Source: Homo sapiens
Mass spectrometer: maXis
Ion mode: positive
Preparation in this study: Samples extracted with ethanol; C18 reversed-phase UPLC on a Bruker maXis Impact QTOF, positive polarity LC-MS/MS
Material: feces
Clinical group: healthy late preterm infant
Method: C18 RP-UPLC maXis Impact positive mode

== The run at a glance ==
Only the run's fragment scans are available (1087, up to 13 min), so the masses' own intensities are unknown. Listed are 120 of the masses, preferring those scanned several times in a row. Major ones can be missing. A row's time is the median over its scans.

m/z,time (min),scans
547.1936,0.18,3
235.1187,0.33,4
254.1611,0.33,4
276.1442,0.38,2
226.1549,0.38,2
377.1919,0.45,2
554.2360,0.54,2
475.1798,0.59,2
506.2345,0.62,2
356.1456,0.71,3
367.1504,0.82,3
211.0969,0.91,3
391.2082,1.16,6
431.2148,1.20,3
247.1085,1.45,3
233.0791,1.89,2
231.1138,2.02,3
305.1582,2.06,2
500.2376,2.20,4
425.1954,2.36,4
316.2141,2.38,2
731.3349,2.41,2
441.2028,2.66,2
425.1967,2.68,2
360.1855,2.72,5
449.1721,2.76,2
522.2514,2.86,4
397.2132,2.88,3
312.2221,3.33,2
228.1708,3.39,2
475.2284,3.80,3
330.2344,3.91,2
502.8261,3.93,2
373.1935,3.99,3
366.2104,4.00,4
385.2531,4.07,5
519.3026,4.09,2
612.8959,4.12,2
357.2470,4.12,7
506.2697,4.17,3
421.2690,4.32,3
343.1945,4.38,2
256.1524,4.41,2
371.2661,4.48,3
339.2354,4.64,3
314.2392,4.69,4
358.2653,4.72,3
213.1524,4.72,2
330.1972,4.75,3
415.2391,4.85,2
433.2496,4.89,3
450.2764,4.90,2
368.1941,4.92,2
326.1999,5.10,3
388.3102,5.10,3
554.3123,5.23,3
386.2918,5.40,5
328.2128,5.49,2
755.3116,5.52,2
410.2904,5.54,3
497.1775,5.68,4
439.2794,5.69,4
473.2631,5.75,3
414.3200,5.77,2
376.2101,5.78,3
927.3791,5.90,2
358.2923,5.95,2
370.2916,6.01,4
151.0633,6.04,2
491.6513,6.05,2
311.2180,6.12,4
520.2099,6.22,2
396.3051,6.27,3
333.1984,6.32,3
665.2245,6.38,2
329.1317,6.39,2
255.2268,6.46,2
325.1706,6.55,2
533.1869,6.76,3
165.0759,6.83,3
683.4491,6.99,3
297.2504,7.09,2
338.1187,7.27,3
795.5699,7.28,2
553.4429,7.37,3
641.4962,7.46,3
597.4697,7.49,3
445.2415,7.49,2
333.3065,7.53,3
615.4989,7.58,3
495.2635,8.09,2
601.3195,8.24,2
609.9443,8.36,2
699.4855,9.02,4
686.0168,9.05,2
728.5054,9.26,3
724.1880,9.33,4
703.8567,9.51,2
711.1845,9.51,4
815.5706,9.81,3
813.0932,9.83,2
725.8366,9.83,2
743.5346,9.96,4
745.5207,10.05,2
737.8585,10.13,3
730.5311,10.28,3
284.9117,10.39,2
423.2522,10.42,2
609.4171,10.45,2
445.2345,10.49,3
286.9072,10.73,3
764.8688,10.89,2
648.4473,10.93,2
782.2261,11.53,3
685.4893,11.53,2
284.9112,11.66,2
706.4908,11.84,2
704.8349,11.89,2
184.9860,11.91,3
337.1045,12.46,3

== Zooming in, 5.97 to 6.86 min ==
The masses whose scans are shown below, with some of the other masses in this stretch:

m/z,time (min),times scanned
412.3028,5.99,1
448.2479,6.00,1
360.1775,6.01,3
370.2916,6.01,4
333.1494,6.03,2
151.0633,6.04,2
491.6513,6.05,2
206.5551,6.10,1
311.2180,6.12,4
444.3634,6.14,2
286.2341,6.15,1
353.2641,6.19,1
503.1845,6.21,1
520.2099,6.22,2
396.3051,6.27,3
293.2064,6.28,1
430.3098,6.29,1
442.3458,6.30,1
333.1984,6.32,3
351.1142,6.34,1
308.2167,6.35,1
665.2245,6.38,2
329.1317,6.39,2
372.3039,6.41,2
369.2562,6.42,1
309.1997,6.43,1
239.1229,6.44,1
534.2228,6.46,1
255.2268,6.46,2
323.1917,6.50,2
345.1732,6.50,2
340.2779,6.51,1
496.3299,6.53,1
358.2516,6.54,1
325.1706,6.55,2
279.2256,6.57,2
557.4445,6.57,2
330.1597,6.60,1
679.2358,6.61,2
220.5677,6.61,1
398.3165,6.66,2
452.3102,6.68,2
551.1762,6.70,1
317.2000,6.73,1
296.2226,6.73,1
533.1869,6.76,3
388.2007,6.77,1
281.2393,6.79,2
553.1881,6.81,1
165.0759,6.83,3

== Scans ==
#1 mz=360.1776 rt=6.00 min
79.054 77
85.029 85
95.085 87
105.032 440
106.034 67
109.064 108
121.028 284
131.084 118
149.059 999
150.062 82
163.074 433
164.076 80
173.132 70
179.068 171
Ion formula C20H26NO5+; adduct and structure open. This scan alone may not settle the call.

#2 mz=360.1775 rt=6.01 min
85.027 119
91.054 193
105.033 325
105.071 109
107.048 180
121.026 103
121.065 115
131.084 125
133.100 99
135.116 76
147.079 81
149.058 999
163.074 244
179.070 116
Ion formula C20H26NO5+; adduct and structure open. This scan alone may not settle the call.

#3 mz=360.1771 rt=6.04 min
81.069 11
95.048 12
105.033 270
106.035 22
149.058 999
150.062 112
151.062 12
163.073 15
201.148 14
Ion formula probably C20H26NO5+. This scan alone may not settle the call.

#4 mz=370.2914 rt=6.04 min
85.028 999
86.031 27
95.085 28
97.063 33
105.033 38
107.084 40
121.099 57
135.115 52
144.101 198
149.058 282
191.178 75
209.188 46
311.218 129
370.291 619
Losses from the precursor: C3H9N to 311.218. A weak lead: CAR 14:1, C21H40NO4, [M]+. This scan alone may not settle the call.

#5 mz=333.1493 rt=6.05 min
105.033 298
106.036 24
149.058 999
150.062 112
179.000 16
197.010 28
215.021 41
Tentatively Diethylene glycol dibenzoate, O=C(OCCOCCOC(=O)c1ccccc1)c1ccccc1 (C18H18O5, [M+NH4]+). What was isolated is the M+1 isotope of that ion.

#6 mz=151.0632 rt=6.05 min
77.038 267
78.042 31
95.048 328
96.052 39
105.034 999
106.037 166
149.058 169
C6H7N4O+; most likely C6H6N4O as [M+H]+. No structure assigned. This scan alone may not settle the call.

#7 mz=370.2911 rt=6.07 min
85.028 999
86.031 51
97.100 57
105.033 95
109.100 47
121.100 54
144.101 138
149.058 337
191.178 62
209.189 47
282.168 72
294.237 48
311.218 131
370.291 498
Losses from the precursor: C3H9N to 311.218. A weak lead: CAR 14:1, C21H40NO4, [M]+. This scan alone may not settle the call.

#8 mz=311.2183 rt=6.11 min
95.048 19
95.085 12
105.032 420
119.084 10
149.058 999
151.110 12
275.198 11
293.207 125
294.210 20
Losses from the precursor: H2O to 293.207. C18H31O4+; most likely C18H30O4 as [M+H]+. No structure assigned. This scan alone may not settle the call.

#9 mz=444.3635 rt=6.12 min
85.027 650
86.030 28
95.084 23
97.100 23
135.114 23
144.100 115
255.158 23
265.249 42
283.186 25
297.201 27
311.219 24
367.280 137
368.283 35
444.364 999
Ion formula probably C25H50NO5+. This scan alone may not settle the call.

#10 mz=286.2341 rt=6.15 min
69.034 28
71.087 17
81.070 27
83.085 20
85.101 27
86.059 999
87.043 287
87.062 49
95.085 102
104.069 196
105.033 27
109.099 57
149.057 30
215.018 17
By mass alone: 104.069 C4H10NO2+, 87.043 C4H7O2+, 86.059 C4H8NO+.

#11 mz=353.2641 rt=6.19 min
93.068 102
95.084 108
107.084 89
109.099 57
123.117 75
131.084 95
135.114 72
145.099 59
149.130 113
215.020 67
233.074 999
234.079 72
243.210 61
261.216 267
Ion formula probably C21H35O4+. What was isolated is the M+2 isotope of that ion.

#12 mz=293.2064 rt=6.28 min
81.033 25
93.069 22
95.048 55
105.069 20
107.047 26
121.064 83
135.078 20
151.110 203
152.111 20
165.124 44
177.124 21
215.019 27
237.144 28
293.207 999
Losses from the precursor: C4H8 to 237.144. Formula candidates: C13H29N2O5+ 0.64. Top candidate: [M+H]+ of C13H28N2O5.

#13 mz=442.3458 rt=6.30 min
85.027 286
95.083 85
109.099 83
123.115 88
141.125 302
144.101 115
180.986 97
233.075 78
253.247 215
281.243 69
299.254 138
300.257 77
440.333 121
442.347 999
Unknown.

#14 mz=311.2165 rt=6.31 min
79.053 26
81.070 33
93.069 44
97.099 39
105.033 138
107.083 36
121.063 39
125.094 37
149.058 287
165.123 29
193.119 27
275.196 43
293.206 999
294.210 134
Losses from the precursor: H2O to 293.206. Formula candidates: C13H31N2O6+ 0.11.

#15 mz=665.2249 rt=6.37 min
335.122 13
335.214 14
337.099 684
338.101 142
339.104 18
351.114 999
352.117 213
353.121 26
Formula candidates: C35H37O13+ 0.23.

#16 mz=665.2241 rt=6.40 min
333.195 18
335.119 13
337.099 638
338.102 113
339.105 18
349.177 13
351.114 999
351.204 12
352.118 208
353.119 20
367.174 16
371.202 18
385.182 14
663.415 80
Formula candidates: C35H37O13+ 0.26.

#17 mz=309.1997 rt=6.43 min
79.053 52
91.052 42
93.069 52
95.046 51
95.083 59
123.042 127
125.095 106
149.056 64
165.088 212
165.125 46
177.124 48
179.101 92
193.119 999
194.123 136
Formula candidates: C13H29N2O6+ 0.57. Top candidate: [M+H]+ of C13H28N2O6. Under C13H29N2O6+: fragments: 193.119 C7H17N2O4+, 165.088 C5H13N2O4+.

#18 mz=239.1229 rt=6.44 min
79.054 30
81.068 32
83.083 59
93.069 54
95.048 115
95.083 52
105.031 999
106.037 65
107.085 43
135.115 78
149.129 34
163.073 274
Formula candidates: C8H19N2O6+ 0.34.

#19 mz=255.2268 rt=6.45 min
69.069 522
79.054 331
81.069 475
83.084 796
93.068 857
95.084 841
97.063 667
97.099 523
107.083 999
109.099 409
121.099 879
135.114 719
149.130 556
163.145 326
No confident match or formula.

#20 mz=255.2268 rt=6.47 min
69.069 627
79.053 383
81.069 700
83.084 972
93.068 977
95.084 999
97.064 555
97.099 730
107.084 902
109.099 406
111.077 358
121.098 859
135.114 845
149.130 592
No confident match or formula.

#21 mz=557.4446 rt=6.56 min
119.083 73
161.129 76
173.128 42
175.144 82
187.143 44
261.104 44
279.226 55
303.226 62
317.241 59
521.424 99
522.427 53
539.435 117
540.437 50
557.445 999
Losses from the precursor: H2O to 539.435, 2 H2O to 521.424. Formula candidates: C31H62N2O4P+ 0.08.

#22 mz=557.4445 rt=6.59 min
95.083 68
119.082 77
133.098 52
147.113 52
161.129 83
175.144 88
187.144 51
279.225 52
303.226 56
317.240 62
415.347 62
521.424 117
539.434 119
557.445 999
Losses from the precursor: H2O to 539.434, 2 H2O to 521.424.

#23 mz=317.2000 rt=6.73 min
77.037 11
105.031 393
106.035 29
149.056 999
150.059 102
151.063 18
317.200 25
Ion formula probably C16H29O6+. Possibly formed in the source. Much of the strong signal is not assigned to this ion.

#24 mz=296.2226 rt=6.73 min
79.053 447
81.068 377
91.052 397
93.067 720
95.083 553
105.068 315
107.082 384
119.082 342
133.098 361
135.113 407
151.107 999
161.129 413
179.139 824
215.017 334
Peaks explained: 81.068 C6H9+, 79.053 C6H7+. Ion formula C17H30NO3+; adduct and structure open. Much of the strong signal is not assigned to this ion.

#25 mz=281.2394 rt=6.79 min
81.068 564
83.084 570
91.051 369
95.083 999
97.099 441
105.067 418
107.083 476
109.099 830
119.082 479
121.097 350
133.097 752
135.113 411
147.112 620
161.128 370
No confident match or formula.

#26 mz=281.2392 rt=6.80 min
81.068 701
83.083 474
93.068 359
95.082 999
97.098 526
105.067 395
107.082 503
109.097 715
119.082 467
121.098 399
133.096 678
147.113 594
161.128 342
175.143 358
Not annotated.

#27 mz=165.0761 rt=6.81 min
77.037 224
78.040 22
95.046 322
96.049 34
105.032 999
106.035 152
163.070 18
Formula candidates: C7H9N4O+ 0.27.

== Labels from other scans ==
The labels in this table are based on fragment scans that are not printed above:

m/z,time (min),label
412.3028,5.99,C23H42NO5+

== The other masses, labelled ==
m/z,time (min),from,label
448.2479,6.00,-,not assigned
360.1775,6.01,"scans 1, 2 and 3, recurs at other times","probably C20H26NO5+ (perhaps background, or a peak's tail)"
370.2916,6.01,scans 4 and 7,"tentatively CAR 14:1, C21H40NO4 [M]+"
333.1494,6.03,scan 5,perhaps an isotope peak of C18H22NO5+
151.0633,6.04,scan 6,probably C6H6N4O [M+H]+
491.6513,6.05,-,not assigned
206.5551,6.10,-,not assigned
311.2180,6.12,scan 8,probably C18H30O4 [M+H]+
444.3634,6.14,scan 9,tentatively C25H50NO5+
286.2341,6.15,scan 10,not assigned
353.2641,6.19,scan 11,perhaps an isotope peak of C21H35O4+
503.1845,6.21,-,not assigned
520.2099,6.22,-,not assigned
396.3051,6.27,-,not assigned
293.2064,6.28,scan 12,not assigned
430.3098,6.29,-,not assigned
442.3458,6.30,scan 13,not assigned
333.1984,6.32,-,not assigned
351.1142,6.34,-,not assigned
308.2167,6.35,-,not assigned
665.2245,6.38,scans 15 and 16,not assigned
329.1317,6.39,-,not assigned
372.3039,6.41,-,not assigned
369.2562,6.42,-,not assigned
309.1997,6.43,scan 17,not assigned
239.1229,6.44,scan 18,not assigned
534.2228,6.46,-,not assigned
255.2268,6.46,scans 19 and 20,not assigned
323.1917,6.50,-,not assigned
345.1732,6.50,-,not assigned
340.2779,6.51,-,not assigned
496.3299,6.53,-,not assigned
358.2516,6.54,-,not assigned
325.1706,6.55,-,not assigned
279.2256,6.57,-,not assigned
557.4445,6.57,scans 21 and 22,not assigned
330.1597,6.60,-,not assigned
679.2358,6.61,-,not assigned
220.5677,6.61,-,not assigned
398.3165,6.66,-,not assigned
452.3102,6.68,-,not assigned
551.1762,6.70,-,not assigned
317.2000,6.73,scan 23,tentatively C16H29O6+ (the spectrum may be mixed)
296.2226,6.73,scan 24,probably C17H30NO3+ (the spectrum may be mixed)
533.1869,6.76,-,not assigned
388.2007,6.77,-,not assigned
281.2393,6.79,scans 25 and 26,not assigned
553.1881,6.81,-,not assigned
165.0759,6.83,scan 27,not assigned